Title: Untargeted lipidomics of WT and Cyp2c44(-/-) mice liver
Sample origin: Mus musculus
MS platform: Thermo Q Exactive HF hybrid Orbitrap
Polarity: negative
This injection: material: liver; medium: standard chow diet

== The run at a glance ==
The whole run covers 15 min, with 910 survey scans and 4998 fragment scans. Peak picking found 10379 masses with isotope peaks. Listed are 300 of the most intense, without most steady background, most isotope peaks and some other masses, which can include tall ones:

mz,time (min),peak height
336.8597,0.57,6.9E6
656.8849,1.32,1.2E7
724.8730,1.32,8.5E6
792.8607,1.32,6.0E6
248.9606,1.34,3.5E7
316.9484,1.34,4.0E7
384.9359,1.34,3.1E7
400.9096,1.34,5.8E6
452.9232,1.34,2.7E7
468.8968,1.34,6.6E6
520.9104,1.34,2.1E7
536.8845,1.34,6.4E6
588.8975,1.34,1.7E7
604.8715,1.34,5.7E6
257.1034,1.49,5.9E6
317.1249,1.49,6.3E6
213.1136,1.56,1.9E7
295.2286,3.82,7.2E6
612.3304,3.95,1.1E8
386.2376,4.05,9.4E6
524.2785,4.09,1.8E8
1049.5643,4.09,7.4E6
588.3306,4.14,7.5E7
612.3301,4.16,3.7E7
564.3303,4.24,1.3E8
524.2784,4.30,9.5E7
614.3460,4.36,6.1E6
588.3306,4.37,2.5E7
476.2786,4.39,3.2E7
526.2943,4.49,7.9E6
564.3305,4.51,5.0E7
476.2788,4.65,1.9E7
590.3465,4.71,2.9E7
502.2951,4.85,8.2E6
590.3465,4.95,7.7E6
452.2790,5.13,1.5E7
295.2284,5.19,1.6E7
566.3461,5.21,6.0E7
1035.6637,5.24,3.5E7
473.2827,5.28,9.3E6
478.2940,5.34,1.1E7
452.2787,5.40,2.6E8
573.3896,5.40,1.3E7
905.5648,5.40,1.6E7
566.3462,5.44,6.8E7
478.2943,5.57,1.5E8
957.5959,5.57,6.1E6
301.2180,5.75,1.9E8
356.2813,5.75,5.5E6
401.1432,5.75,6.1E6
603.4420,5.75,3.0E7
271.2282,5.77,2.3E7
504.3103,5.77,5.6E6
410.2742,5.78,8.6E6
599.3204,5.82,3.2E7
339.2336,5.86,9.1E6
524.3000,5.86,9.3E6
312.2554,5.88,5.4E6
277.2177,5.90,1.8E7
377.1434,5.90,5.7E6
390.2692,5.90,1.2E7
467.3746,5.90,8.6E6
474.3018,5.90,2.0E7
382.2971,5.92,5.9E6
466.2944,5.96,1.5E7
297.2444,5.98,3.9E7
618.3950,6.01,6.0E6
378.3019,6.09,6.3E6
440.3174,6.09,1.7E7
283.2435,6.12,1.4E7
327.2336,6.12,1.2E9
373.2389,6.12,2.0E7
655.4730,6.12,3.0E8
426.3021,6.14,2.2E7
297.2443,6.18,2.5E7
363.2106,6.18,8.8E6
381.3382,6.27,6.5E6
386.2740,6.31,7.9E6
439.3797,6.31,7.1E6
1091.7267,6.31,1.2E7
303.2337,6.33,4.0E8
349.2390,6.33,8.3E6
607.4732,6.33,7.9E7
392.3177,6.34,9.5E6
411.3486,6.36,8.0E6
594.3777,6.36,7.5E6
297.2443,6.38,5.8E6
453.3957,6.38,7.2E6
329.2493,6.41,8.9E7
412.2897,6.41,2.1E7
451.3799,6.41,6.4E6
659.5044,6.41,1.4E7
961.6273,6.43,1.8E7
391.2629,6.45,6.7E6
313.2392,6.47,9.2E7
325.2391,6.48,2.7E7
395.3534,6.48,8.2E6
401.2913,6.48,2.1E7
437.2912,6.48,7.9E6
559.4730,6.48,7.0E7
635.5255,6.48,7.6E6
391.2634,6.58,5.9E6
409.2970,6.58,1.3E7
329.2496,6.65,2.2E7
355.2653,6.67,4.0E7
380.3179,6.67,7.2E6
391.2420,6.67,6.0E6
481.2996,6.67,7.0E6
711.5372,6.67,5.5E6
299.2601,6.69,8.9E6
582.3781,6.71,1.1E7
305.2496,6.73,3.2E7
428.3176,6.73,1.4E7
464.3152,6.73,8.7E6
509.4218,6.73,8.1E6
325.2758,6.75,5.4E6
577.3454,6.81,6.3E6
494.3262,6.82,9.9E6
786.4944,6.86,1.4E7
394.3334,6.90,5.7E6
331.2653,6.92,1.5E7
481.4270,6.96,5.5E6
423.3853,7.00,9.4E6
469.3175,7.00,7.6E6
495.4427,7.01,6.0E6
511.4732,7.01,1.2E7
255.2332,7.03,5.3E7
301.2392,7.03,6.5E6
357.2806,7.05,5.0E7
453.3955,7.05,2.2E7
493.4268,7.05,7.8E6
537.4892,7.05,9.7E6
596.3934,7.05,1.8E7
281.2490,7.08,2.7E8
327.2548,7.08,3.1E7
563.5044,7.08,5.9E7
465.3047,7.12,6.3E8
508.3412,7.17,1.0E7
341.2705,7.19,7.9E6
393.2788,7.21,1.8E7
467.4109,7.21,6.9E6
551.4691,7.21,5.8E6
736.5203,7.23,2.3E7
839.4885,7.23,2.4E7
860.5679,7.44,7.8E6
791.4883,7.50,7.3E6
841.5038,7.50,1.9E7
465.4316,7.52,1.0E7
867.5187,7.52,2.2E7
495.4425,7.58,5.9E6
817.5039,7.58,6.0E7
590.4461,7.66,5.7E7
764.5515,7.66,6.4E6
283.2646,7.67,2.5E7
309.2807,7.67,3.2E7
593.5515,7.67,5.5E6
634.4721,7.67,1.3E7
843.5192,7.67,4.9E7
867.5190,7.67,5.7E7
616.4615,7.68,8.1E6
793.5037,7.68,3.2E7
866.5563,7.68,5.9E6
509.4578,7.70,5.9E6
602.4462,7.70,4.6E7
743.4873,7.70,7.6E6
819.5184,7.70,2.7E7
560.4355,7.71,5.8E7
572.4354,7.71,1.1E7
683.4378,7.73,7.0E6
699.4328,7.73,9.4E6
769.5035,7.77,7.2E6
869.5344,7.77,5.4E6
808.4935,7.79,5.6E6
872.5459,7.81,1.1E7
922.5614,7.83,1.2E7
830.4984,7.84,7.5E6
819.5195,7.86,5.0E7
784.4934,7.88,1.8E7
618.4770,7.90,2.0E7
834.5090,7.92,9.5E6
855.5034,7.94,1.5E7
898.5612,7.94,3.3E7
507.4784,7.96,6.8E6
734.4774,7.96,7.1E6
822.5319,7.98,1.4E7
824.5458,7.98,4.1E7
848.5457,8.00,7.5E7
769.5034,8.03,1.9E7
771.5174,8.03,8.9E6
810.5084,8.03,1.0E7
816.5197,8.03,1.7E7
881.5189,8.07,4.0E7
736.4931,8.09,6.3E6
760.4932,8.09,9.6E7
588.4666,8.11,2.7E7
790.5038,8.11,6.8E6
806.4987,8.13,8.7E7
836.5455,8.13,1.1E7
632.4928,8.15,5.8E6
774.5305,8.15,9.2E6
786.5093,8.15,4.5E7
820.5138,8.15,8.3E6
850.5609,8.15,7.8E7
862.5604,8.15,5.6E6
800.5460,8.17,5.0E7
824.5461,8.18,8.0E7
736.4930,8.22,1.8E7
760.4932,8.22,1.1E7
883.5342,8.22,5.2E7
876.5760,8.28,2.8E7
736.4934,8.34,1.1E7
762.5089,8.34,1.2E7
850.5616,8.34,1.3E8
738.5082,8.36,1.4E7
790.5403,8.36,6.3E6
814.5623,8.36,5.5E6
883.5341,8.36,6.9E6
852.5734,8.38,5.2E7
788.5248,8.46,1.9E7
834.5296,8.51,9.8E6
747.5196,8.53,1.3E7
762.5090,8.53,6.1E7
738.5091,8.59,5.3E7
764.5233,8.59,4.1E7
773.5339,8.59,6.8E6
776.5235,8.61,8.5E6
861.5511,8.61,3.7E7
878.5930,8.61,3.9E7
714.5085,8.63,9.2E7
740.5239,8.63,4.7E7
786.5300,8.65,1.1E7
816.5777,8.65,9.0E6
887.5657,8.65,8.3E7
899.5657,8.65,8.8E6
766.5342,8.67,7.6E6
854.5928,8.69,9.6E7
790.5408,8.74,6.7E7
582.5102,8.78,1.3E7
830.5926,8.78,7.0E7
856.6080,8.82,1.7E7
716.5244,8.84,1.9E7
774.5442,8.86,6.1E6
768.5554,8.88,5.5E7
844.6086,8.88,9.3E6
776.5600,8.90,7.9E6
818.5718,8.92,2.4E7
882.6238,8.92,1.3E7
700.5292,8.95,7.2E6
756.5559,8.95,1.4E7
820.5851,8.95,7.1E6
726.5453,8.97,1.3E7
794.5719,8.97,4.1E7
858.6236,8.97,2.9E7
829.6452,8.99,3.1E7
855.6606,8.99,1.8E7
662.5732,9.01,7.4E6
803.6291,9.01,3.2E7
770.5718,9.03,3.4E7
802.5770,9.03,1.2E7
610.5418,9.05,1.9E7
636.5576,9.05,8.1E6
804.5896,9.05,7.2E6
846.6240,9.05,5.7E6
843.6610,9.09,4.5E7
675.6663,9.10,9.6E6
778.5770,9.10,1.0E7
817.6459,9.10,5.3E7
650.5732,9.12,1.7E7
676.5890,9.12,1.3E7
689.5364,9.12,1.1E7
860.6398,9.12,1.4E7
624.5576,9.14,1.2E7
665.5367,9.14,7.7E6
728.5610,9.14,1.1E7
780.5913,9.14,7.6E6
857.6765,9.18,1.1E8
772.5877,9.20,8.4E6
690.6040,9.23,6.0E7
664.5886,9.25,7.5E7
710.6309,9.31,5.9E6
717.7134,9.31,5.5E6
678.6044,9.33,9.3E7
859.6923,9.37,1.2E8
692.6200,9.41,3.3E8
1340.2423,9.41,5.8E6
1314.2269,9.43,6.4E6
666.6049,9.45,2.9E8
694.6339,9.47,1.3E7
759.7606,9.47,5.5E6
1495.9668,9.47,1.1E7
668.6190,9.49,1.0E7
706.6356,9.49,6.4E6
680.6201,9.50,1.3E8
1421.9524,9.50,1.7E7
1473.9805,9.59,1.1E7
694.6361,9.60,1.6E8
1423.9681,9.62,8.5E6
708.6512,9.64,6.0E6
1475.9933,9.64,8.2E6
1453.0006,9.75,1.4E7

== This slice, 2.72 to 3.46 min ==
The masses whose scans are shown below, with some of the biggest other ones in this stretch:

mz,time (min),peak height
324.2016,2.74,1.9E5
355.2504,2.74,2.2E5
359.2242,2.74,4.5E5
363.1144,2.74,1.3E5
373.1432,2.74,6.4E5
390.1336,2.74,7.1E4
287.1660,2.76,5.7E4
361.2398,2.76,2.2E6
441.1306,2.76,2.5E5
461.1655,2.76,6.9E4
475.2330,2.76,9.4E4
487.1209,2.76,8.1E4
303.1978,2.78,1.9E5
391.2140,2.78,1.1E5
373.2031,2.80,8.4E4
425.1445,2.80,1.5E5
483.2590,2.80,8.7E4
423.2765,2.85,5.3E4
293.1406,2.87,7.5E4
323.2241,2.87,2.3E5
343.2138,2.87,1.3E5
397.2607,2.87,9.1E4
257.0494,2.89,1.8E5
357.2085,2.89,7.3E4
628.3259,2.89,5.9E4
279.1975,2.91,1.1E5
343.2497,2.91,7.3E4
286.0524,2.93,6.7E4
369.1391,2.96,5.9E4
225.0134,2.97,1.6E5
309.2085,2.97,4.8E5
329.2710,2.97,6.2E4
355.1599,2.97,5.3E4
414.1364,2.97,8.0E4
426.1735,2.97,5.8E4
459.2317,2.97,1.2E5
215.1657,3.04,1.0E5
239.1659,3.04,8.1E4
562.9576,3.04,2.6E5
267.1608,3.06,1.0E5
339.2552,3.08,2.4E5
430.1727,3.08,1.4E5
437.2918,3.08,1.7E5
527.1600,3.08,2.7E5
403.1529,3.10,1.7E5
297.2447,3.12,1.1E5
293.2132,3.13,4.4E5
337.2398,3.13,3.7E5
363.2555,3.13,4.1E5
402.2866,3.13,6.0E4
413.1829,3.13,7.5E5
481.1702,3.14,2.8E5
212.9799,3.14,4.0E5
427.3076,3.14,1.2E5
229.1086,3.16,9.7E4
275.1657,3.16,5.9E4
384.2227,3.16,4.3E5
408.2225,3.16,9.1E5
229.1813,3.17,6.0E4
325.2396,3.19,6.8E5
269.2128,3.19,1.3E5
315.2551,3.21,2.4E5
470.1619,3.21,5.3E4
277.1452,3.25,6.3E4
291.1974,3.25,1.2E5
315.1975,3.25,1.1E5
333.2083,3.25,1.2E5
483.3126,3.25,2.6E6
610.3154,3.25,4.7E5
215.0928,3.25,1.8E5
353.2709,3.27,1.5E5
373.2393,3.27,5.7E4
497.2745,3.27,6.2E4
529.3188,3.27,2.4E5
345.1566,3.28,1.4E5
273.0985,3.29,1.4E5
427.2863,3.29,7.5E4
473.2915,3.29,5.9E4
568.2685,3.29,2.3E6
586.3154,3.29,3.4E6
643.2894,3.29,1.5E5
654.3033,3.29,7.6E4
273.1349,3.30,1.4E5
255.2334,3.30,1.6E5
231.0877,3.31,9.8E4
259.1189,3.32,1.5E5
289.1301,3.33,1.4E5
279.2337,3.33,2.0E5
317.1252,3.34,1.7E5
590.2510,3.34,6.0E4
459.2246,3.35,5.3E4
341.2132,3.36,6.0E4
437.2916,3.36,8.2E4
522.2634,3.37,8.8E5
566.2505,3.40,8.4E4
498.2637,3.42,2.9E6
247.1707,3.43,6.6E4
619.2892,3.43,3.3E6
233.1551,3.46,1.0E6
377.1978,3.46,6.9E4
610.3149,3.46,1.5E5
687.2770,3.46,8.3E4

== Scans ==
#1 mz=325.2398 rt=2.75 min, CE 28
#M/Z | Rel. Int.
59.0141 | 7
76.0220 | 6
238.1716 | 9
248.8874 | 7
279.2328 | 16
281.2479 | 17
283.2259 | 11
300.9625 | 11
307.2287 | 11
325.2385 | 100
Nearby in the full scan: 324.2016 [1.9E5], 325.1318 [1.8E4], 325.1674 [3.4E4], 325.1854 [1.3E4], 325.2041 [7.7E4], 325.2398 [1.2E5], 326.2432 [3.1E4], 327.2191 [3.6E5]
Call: Ion formula C19H33O4-; adduct and structure open. A better scan would help confirm this. The spectrum may be mixed.

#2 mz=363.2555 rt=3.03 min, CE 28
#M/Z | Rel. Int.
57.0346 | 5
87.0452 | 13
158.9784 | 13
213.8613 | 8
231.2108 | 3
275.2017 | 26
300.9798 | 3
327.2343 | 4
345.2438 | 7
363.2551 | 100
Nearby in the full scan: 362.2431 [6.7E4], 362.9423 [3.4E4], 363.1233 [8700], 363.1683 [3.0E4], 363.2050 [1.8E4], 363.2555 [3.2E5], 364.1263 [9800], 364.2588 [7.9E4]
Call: Probably FA 22:4;O2, C22H36O4, as [M-H]-.
Fragment ions:
- 57.0346: C3H5O-
- 87.0452: C4H7O2-
- 275.2017: C18H27O2- (loss of C4H8O2)
- 327.2343: C22H31O2- (loss of 2 H2O)
- 345.2438: C22H33O3- (loss of H2O)
- 363.2551: precursor

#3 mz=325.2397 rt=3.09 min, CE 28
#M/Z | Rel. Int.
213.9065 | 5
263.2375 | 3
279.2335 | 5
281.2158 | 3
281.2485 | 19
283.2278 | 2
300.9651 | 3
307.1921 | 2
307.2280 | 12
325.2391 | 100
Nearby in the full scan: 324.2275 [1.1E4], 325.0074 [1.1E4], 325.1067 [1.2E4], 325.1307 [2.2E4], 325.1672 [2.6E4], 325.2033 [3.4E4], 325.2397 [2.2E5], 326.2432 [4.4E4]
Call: Ion formula C19H33O4-; adduct and structure open.
Fragment ions:
- 263.2375: C18H31O- (loss of CH2O3)
- 279.2335: C18H31O2- (loss of CH2O2)
- 281.2485: C18H33O2- (loss of CO2)
- 283.2278: C17H31O3- (loss of C2H2O)
- 307.2280: C19H31O3- (loss of H2O)
- 325.2391: precursor

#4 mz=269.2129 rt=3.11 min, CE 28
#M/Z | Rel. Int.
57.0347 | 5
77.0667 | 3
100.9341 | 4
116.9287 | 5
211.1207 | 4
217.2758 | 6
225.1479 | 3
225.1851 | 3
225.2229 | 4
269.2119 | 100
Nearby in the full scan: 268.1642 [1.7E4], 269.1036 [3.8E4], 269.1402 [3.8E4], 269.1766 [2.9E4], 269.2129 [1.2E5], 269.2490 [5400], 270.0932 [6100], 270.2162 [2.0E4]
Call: Best ion formula, uncertain: C16H29O3-. The spectrum may be mixed.

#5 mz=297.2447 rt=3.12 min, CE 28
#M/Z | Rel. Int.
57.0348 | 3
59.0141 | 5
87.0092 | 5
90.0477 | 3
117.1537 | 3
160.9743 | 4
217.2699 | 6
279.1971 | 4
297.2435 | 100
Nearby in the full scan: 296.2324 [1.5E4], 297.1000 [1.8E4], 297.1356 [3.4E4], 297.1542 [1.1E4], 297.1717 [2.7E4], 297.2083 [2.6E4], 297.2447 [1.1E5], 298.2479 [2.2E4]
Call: Ion formula C18H33O3-; adduct and structure open. A better scan would help confirm this. The spectrum may be mixed.

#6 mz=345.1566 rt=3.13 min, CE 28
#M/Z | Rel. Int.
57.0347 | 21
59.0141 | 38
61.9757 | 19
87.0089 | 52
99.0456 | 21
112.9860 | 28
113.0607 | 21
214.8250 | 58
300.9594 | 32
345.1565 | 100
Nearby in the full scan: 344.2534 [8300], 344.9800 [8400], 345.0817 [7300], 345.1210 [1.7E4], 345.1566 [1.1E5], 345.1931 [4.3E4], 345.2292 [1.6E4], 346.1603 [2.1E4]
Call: Best ion formula, uncertain: C16H25O8-. The call may need more than this one scan. The spectrum may be mixed.

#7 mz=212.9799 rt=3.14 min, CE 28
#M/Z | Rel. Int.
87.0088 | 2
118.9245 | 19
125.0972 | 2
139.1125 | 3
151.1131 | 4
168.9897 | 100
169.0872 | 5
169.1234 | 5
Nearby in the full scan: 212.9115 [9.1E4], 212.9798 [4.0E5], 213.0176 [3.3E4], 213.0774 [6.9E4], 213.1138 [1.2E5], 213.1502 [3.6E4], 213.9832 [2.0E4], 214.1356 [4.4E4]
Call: [M-H]- of C4HF7O2; probably PFBA, O=C(O)C(F)(F)C(F)(F)C(F)(F)F or a near isomer. Class: Alkyl halides.
Possible structures for C4HF7O2 [M-H]- (probability):
- PFBA, O=C(O)C(F)(F)C(F)(F)C(F)(F)F 0.48
- other 0.52
Fragment ions:
- 168.9897: C3F7- (loss of CO2)

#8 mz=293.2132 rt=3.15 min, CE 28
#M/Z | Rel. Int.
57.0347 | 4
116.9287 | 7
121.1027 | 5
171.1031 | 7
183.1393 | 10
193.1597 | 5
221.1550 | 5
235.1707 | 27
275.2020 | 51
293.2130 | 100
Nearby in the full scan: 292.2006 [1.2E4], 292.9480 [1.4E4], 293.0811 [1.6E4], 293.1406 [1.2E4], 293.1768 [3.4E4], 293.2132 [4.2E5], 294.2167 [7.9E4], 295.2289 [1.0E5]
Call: Ion C18H29O3-, likely [M-H]- of C18H30O3; structure open.
Fragment ions:
- 57.0347: C3H5O-
- 121.1027: C9H13-
- 171.1031: C9H15O3-
- 183.1393: C11H19O2-
- 193.1597: C13H21O-
- 221.1550: C14H21O2- (loss of C4H8O)
- 235.1707: C15H23O2- (loss of C3H6O)
- 275.2020: C18H27O2- (loss of H2O)
- 293.2130: precursor

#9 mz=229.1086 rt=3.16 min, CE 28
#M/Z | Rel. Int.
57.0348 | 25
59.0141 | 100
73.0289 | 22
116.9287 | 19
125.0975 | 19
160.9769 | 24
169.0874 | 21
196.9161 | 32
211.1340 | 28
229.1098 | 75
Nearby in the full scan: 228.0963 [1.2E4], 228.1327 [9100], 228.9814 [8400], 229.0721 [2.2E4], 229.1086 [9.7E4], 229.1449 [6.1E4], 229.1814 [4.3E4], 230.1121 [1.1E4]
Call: Best ion formula, uncertain: C11H17O5-. The spectrum may be mixed.
Fragment ions:
- 57.0348: C3H5O-
- 59.0141: C2H3O2-
- 73.0289: C3H5O2-
- 125.0975: C8H13O-
- 169.0874: C9H13O3- (loss of C2H4O2)
- 229.1098: precursor

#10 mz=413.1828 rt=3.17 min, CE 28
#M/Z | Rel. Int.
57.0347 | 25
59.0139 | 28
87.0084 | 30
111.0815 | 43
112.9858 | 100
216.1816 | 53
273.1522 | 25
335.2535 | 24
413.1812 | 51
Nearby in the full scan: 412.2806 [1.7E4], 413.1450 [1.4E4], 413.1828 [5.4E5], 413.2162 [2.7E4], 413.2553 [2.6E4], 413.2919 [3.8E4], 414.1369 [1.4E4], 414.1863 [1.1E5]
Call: Fragments with one fitting formula: 111.0815 C7H11O-, 87.0084 C3H3O3-, 59.0139 C2H3O2-, 57.0347 C3H5O-.

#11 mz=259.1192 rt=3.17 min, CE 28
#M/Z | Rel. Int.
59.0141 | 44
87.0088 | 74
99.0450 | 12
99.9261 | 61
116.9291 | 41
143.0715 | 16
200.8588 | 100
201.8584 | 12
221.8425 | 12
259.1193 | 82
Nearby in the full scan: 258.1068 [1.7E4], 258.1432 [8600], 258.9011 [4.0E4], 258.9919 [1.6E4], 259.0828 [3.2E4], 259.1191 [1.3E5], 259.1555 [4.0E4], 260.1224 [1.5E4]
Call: Best ion formula, uncertain: C12H19O6-. The call may need more than this one scan. The spectrum may be mixed.

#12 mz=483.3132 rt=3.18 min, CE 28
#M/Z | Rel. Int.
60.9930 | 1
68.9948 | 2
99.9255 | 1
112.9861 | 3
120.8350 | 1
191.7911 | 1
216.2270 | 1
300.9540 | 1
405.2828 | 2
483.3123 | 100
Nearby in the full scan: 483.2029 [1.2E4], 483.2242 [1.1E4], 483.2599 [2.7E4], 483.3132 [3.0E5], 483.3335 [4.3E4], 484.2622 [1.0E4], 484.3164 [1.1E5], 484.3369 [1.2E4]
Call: Ion formula C30H43O5-; adduct and structure open. A better scan would help confirm this.

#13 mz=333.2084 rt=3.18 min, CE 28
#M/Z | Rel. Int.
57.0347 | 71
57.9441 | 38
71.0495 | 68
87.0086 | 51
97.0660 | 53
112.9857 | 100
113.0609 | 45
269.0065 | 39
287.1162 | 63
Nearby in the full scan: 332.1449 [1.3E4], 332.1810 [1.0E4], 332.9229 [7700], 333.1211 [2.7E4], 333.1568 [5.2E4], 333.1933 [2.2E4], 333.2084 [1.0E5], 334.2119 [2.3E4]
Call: Best ion formula, uncertain: C20H29O4-. A better scan would help confirm this. The spectrum may be mixed.
Fragment ions:
- 57.0347: C3H5O-
- 71.0495: C4H7O-
- 87.0086: C3H3O3-
- 97.0660: C6H9O-
- 113.0609: C6H9O2-

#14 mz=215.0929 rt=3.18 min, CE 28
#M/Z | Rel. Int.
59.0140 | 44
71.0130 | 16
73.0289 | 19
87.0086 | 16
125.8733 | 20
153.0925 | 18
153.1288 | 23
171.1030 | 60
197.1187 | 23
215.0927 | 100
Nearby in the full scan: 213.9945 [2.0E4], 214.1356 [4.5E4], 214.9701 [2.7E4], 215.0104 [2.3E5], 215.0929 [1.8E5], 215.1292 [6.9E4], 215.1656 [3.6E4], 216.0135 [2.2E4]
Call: Ion formula C10H15O5-; adduct and structure open.
Fragment ions:
- 59.0140: C2H3O2-
- 71.0130: C3H3O2-
- 73.0289: C3H5O2-
- 87.0086: C3H3O3-
- 153.0925: C9H13O2- (loss of CH2O3)
- 171.1030: C9H15O3- (loss of CO2)
- 215.0927: precursor

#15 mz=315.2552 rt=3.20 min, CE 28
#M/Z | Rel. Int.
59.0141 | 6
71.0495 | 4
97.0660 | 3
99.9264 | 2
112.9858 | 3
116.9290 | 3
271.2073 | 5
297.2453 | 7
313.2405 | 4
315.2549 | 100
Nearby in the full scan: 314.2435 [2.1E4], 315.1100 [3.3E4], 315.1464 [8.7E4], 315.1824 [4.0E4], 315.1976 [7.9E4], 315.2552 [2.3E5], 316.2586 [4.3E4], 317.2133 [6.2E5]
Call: Ion C18H35O4-, likely [M-H]- of C18H36O4; structure open. The spectrum may be mixed.

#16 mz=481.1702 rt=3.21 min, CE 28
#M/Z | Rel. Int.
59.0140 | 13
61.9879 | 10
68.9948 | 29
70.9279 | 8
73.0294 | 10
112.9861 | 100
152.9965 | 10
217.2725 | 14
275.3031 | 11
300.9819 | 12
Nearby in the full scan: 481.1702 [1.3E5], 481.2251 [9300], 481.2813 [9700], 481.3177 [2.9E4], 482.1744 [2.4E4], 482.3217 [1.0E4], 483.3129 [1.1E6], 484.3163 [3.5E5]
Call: Fragments with one fitting formula: 73.0294 C3H5O2-, 59.0140 C2H3O2-.

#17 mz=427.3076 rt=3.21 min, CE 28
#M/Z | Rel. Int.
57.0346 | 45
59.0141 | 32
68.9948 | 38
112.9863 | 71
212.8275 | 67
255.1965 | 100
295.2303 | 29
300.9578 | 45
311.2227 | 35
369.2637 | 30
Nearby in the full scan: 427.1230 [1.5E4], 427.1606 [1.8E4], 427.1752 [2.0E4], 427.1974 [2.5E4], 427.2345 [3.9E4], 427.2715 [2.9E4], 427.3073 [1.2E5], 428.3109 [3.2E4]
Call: Fragments with one fitting formula: 59.0141 C2H3O2-, 57.0346 C3H5O-. The spectrum may be mixed.

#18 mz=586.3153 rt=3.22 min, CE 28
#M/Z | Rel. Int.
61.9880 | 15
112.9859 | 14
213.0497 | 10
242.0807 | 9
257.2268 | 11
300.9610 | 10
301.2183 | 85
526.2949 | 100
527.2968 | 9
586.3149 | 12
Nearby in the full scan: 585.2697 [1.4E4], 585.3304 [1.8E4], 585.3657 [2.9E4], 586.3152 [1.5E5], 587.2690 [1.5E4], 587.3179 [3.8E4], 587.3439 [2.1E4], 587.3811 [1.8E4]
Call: lysophosphatidylcholine; LPC 20:5; C28H48NO7P; [M+HCOO]-. Double-bond position and branching are not determined.
Fragment ions:
- 242.0807: C7H17NO6P-
- 301.2183: C20H29O2-
- 526.2949: C27H45NO7P- (loss of C2H4O2)
- 586.3149: precursor

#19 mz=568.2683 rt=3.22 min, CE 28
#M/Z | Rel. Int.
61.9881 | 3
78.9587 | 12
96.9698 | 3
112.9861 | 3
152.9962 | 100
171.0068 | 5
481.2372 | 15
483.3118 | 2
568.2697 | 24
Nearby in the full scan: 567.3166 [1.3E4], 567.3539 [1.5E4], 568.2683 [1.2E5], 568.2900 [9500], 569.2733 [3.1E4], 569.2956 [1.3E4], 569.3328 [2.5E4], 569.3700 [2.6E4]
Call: Tentatively the lipid LPS 22:6 (C28H44NO9P, [M-H]-).
Fragment ions:
- 78.9587: O3P-
- 152.9962: C3H6O5P-
- 171.0068: C3H8O6P-
- 481.2372: C25H38O7P- (loss of C3H5NO2)
- 568.2697: precursor

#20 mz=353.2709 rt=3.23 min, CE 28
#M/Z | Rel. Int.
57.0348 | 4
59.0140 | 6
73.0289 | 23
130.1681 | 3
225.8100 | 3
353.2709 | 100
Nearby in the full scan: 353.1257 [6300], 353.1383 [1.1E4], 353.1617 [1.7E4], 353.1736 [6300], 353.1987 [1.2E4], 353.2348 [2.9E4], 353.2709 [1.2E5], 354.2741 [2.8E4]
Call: Ion formula C21H37O4-; adduct and structure open.
Fragment ions:
- 57.0348: C3H5O-
- 59.0140: C2H3O2-
- 73.0289: C3H5O2-
- 353.2709: precursor

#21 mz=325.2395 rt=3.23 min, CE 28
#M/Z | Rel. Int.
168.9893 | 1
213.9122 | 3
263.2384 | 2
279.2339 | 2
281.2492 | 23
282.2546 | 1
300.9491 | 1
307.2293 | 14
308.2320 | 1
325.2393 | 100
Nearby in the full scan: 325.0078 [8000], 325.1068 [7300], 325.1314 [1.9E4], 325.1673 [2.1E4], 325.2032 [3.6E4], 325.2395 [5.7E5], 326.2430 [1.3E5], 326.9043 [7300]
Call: Ion formula C19H33O4-; adduct and structure open.
Fragment ions:
- 263.2384: C18H31O- (loss of CH2O3)
- 279.2339: C18H31O2- (loss of CH2O2)
- 281.2492: C18H33O2- (loss of CO2)
- 307.2293: C19H31O3- (loss of H2O)
- 325.2393: precursor

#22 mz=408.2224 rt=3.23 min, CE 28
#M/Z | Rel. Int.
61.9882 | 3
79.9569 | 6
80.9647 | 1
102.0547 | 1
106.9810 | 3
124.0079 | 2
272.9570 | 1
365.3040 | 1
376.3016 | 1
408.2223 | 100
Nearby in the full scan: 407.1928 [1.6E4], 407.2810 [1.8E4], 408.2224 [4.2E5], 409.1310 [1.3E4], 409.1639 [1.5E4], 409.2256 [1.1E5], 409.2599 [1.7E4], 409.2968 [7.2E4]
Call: Formula candidates: C22H34NO4S- 0.59. Under C22H34NO4S-: fragments: 124.0079 C2H6NO3S-, 106.9810 C2H3O3S-, 80.9647 HO3S-.

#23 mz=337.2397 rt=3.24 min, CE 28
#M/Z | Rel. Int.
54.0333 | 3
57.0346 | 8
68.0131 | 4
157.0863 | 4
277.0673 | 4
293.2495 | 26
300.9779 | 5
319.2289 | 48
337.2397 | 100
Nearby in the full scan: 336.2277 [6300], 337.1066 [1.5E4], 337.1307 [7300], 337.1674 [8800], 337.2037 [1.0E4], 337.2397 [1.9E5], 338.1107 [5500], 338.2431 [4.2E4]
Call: Ion C20H33O4-, likely [M-H]- of C20H34O4; structure open.
Fragment ions:
- 57.0346: C3H5O-
- 157.0863: C8H13O3-
- 293.2495: C19H33O2- (loss of CO2)
- 319.2289: C20H31O3- (loss of H2O)
- 337.2397: precursor

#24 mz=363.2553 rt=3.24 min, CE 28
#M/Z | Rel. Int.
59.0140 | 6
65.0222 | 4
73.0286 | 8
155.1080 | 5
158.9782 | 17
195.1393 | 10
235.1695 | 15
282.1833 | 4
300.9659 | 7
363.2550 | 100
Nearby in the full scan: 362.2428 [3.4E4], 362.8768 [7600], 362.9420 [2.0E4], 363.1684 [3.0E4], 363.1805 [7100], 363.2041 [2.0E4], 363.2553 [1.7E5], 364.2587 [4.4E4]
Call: Best ion formula, uncertain: C22H35O4-.

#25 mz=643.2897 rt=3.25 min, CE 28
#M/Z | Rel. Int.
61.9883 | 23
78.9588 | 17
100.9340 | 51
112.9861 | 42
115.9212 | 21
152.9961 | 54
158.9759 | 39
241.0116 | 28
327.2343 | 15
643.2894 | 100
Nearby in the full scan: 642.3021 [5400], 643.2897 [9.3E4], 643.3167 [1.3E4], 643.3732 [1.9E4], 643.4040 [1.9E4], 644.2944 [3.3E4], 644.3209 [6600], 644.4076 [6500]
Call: Level 3: LPI 22:6 | C31H49O12P | [M-H]-. Double-bond position and branching are not determined.
Fragment ions:
- 78.9588: O3P-
- 152.9961: C3H6O5P-
- 241.0116: C6H10O8P-
- 327.2343: C22H31O2-
- 643.2894: precursor

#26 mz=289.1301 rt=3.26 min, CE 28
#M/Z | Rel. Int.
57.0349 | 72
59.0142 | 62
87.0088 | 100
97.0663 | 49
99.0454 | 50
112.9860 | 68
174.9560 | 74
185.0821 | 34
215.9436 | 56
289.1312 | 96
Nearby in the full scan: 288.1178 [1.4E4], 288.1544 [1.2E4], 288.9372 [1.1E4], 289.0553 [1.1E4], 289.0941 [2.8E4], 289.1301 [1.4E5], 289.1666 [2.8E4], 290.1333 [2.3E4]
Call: Best ion formula, uncertain: C13H21O7-. This ion alone may not settle the call.
Fragment ions:
- 57.0349: C3H5O-
- 59.0142: C2H3O2-
- 87.0088: C3H3O3-
- 97.0663: C6H9O-
- 99.0454: C5H7O2-
- 185.0821: C9H13O4-
- 289.1312: precursor

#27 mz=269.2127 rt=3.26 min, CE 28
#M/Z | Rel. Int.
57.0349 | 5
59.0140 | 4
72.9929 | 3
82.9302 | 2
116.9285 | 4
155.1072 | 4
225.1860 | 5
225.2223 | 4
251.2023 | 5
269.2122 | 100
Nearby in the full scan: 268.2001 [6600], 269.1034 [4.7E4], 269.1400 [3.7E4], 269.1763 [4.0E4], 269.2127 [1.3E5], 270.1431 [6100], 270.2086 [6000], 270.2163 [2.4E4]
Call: Ion formula C16H29O3-; adduct and structure open. May be an in-source fragment.
Fragment ions:
- 57.0349: C3H5O-
- 59.0140: C2H3O2-
- 72.9929: C2HO3-
- 155.1072: C9H15O2-
- 225.1860: C14H25O2- (loss of C2H4O)
- 225.2223: C15H29O- (loss of CO2)
- 251.2023: C16H27O2- (loss of H2O)
- 269.2122: precursor

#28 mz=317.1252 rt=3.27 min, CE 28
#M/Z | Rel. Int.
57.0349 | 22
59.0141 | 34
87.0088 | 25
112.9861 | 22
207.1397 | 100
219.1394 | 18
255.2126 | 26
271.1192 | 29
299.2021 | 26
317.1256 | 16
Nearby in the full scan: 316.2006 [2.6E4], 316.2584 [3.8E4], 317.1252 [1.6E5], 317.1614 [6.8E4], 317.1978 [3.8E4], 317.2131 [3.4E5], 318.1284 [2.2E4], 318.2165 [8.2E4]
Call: Best ion formula, uncertain: C14H21O8-. The call may need more than this one scan. The spectrum may be mixed.
Fragment ions:
- 57.0349: C3H5O-
- 59.0141: C2H3O2-
- 87.0088: C3H3O3-
- 271.1192: C13H19O6- (loss of CH2O2)
- 317.1256: precursor

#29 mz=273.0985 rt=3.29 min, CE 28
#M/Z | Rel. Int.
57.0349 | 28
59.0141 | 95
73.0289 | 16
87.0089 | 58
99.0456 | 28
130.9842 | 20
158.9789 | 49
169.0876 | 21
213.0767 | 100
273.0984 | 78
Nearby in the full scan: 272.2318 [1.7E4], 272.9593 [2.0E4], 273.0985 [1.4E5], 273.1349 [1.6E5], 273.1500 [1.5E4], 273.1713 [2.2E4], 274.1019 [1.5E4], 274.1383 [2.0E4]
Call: Ion formula C12H17O7-; adduct and structure open.
Fragment ions:
- 57.0349: C3H5O-
- 59.0141: C2H3O2-
- 73.0289: C3H5O2-
- 87.0089: C3H3O3-
- 99.0456: C5H7O2-
- 169.0876: C9H13O3-
- 213.0767: C10H13O5- (loss of C2H4O2)
- 273.0984: precursor

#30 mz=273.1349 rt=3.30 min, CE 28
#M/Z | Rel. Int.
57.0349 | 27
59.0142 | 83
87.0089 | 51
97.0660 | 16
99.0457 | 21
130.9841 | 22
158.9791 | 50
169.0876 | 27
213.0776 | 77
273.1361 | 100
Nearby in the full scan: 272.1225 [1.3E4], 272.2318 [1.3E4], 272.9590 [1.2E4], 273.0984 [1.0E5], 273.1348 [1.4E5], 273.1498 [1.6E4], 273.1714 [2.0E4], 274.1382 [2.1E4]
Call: Best ion formula, uncertain: C13H21O6-. The spectrum may be mixed.
Fragment ions:
- 57.0349: C3H5O-
- 59.0142: C2H3O2-
- 87.0089: C3H3O3-
- 97.0660: C6H9O-
- 99.0457: C5H7O2-
- 169.0876: C9H13O3-
- 213.0776: C10H13O5- (loss of C3H8O)
- 273.1361: precursor

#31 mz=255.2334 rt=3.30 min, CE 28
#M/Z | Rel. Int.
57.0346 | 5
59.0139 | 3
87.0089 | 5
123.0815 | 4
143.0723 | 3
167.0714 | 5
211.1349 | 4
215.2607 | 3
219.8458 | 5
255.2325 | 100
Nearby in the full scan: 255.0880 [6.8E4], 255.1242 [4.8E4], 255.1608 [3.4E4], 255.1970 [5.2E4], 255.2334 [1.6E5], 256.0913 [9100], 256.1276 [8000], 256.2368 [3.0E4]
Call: Ion C16H31O2-, likely [M-H]- of C16H32O2; structure open. The spectrum may be mixed.

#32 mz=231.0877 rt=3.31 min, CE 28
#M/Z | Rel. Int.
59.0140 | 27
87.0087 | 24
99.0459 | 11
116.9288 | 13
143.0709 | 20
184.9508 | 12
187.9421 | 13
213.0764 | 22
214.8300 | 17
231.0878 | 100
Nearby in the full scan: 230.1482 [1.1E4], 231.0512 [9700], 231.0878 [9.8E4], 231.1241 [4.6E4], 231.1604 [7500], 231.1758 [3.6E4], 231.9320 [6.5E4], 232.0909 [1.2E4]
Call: Ion formula C10H15O6-; adduct and structure open.
Fragment ions:
- 59.0140: C2H3O2-
- 87.0087: C3H3O3-
- 99.0459: C5H7O2-
- 143.0709: C7H11O3- (loss of C3H4O3)
- 213.0764: C10H13O5- (loss of H2O)
- 231.0878: precursor

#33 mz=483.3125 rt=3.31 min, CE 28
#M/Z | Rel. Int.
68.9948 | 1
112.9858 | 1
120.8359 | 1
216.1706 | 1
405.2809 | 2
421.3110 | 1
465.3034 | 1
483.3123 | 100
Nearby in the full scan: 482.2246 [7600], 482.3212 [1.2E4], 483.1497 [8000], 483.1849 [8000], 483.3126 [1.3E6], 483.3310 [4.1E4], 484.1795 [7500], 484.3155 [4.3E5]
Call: Ion C30H43O5-, likely [M-H]- of C30H44O5; structure open. Class: Prenol lipids.
Fragment ions:
- 405.2809: C28H37O2- (loss of C2H6O3)
- 421.3110: C29H41O2- (loss of CH2O3)
- 465.3034: C30H41O4- (loss of H2O)
- 483.3123: precursor

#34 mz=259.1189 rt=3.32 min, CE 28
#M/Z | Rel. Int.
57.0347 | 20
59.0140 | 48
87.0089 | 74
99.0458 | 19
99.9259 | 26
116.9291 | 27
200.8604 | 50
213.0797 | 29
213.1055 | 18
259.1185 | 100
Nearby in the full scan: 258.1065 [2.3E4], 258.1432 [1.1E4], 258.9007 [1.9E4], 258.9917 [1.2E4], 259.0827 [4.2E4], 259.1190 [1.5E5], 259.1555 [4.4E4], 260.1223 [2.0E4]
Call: Ion formula C12H19O6-; adduct and structure open.
Fragment ions:
- 57.0347: C3H5O-
- 59.0140: C2H3O2-
- 87.0089: C3H3O3-
- 99.0458: C5H7O2-
- 259.1185: precursor

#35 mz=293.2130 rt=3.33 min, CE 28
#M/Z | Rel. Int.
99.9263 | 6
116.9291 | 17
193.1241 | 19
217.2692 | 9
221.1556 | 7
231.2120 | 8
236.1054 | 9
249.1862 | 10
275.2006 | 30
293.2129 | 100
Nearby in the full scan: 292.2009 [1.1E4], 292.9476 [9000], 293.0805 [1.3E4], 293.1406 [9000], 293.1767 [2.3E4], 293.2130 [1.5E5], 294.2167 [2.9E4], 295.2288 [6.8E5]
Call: Ion formula C18H29O3-; adduct and structure open. A better scan would help confirm this.

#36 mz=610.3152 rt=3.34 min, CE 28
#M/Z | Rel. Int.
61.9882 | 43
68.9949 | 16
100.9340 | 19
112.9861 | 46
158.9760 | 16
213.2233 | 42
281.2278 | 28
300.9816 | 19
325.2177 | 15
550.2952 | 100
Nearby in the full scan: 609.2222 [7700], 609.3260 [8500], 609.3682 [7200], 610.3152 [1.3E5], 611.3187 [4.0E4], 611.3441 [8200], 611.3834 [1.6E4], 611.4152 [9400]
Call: Best ion formula, uncertain: C31H49NO9P-.
Fragment ions:
- 213.2233: C14H29O-
- 281.2278: C21H29-
- 325.2177: C22H29O2-
- 550.2952: C29H45NO7P- (loss of C2H4O2)

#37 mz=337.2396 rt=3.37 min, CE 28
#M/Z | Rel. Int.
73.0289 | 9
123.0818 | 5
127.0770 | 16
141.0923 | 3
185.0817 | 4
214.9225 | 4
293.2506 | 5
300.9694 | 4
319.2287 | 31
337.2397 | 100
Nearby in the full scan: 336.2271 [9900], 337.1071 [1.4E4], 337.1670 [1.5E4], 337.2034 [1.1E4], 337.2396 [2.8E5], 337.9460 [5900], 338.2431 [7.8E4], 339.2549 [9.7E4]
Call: Tentatively the lipid FA 20:3;O2 (C20H34O4, [M-H]-).
Fragment ions:
- 73.0289: C3H5O2-
- 123.0818: C8H11O-
- 127.0770: C7H11O2-
- 141.0923: C8H13O2-
- 185.0817: C9H13O4-
- 319.2287: C20H31O3- (loss of H2O)
- 337.2397: precursor

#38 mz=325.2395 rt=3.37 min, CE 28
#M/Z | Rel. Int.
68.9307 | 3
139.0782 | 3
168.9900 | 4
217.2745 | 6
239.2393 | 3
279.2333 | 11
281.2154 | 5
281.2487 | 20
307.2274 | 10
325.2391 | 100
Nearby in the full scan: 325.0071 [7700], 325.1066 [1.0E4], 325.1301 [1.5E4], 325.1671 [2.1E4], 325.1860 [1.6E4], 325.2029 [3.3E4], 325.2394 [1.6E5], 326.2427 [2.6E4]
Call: Ion formula C19H33O4-; adduct and structure open.
Fragment ions:
- 239.2393: C16H31O- (loss of C3H2O3)
- 279.2333: C18H31O2- (loss of CH2O2)
- 281.2487: C18H33O2- (loss of CO2)
- 307.2274: C19H31O3- (loss of H2O)
- 325.2391: precursor

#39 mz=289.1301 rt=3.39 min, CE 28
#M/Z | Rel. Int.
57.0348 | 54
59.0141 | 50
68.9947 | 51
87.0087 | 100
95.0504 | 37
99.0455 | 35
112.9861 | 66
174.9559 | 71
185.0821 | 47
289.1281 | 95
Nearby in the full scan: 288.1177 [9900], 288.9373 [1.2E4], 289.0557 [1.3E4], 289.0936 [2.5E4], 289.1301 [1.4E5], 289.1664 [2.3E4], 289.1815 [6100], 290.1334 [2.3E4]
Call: Best ion formula, uncertain: C13H21O7-. A better scan would help confirm this.
Fragment ions:
- 57.0348: C3H5O-
- 59.0141: C2H3O2-
- 87.0087: C3H3O3-
- 95.0504: C6H7O-
- 99.0455: C5H7O2-
- 185.0821: C9H13O4-
- 289.1281: precursor

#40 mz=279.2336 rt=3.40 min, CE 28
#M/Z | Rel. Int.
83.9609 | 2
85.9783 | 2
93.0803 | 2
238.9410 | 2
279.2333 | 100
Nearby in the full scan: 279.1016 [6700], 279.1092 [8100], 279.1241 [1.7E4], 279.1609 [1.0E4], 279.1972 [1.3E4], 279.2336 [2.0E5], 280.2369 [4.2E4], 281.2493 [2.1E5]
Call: Best ion formula, uncertain: C18H31O2-.

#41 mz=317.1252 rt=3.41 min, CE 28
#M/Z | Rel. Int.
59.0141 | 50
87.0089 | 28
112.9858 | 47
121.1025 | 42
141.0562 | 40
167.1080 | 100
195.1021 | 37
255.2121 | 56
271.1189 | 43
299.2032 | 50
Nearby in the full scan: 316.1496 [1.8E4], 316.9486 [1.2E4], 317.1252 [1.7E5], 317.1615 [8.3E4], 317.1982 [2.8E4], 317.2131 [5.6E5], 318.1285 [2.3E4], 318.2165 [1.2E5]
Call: Best ion formula, uncertain: C14H21O8-. The call may need more than this one scan. The spectrum may be mixed.
Fragment ions:
- 59.0141: C2H3O2-
- 87.0089: C3H3O3-
- 121.1025: C9H13-
- 141.0562: C7H9O3-
- 167.1080: C10H15O2-
- 195.1021: C11H15O3-
- 271.1189: C13H19O6- (loss of CH2O2)

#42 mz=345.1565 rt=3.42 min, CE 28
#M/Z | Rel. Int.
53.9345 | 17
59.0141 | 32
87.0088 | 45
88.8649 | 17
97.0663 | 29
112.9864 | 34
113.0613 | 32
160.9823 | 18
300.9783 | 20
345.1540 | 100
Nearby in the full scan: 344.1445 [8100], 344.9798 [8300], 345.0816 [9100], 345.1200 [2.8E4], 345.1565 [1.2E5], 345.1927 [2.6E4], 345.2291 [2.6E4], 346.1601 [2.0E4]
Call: Best ion formula, uncertain: C16H25O8-. The call may need more than this one scan. The spectrum may be mixed.
Fragment ions:
- 59.0141: C2H3O2-
- 87.0088: C3H3O3-
- 97.0663: C6H9O-
- 113.0613: C6H9O2-
- 345.1540: precursor

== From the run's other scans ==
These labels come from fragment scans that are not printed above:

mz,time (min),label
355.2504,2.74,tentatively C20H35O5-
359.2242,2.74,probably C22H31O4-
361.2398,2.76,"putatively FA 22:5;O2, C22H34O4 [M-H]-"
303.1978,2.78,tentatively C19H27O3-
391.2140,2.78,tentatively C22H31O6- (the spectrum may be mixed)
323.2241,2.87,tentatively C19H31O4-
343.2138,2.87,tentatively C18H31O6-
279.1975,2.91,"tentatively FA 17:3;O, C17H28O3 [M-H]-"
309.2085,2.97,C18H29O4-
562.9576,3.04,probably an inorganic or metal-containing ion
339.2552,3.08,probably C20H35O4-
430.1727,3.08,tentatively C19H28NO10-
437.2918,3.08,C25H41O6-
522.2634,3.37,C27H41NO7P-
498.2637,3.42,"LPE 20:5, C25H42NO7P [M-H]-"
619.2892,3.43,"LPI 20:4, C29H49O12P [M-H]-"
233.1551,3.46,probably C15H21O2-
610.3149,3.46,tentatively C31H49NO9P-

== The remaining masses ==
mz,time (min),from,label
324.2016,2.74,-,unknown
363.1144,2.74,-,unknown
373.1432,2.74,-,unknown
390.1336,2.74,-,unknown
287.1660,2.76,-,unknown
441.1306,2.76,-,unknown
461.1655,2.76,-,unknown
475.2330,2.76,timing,probably [M+CF3COO]- of the molecule that gives 361.2398 (putatively FA 22:5;O2)
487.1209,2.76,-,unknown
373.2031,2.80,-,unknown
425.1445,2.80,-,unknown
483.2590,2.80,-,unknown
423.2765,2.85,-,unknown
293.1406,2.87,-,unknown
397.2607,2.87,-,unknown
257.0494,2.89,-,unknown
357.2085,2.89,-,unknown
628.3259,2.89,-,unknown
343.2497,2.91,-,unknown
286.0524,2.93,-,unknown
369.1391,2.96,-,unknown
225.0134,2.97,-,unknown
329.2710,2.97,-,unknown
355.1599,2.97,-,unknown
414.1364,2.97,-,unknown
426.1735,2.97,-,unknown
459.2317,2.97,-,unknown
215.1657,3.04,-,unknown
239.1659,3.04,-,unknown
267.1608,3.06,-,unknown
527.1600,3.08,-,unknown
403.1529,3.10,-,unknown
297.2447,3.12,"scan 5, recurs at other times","probably C18H33O3- (the spectrum may be mixed) (perhaps background, or a peak's tail)"
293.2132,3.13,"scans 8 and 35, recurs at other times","probably C18H30O3 [M-H]- (perhaps background, or a peak's tail)"
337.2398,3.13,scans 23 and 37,"tentatively FA 20:3;O2, C20H34O4 [M-H]-"
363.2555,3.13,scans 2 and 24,"likely FA 22:4;O2, C22H36O4 [M-H]-"
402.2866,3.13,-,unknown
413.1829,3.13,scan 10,unknown
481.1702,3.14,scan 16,unknown
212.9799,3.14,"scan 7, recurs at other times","likely PFBA or an isomer, C4HF7O2 [M-H]-, usually a lab contaminant (perhaps background, or a peak's tail)"
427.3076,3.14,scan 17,unknown
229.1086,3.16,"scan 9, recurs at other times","tentatively C11H17O5- (the spectrum may be mixed) (perhaps background, or a peak's tail)"
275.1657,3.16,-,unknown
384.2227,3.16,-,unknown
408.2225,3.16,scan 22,unknown
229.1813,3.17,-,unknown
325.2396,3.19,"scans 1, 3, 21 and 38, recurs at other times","probably C19H33O4- (the spectrum may be mixed) (perhaps background, or a peak's tail)"
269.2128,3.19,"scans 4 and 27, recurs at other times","tentatively C16H29O3- (the spectrum may be mixed) (perhaps background, or a peak's tail)"
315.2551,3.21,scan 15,probably C18H36O4 [M-H]- (the spectrum may be mixed)
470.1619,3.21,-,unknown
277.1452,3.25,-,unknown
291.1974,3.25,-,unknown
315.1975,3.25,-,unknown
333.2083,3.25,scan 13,tentatively C20H29O4- (the spectrum may be mixed)
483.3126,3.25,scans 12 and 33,probably C30H44O5 [M-H]-
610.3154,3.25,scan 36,tentatively C31H49NO9P-
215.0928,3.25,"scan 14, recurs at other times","C10H15O5- (perhaps background, or a peak's tail)"
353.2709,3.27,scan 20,C21H37O4-
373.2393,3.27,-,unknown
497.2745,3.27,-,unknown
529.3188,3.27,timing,probably [M+HCOO]- of the molecule that gives 483.3126 (C30H44O5)
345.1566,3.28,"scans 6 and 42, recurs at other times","tentatively C16H25O8- (the spectrum may be mixed) (perhaps background, or a peak's tail)"
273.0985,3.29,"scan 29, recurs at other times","C12H17O7- (perhaps background, or a peak's tail)"
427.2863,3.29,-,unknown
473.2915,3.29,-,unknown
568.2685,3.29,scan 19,"tentatively LPS 22:6, C28H44NO9P [M-H]-"
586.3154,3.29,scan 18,"LPC 20:5, C28H48NO7P [M+HCOO]-"
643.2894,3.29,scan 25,"LPI 22:6, C31H49O12P [M-H]-"
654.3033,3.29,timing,probably [M+HCOO+HCOONa]- of the molecule that gives 586.3154 (LPC 20:5)
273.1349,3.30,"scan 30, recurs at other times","tentatively C13H21O6- (the spectrum may be mixed) (perhaps background, or a peak's tail)"
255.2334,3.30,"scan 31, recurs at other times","probably C16H32O2 [M-H]- (the spectrum may be mixed) (perhaps background, or a peak's tail)"
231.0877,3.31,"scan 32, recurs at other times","C10H15O6- (perhaps background, or a peak's tail)"
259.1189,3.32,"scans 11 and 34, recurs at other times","tentatively C12H19O6- (the spectrum may be mixed) (perhaps background, or a peak's tail)"
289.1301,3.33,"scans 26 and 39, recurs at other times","tentatively C13H21O7- (perhaps background, or a peak's tail)"
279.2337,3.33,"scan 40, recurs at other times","tentatively C18H31O2- (perhaps background, or a peak's tail)"
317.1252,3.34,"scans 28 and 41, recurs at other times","tentatively C14H21O8- (the spectrum may be mixed) (perhaps background, or a peak's tail)"
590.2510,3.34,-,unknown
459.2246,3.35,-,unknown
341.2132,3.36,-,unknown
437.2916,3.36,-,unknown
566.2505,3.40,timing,probably [M-H+HCOONa]- of the molecule that gives 498.2637 (LPE 20:5)
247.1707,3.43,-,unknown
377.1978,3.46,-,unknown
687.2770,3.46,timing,probably [M-H+HCOONa]- of the molecule that gives 619.2892 (LPI 20:4)

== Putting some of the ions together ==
- At 2.76 min, 2 masses probably come from one molecule, putatively FA 22:5;O2 (C22H34O4): 361.2398 [M-H]- and 475.2330 [M+CF3COO]-.
- At 3.25 min, 2 masses probably come from one molecule, C30H44O5: 483.3126 [M-H]- and 529.3188 [M+HCOO]-.
- At 3.29 min, 2 masses probably come from one molecule, LPC 20:5 (C28H48NO7P): 586.3154 [M+HCOO]- and 654.3033 [M+HCOO+HCOONa]-.
- At 3.42 min, 2 masses probably come from one molecule, LPE 20:5 (C25H42NO7P): 498.2637 [M-H]- and 566.2505 [M-H+HCOONa]-.
- At 3.43 min, 2 masses probably come from one molecule, LPI 20:4 (C29H49O12P): 619.2892 [M-H]- and 687.2770 [M-H+HCOONa]-.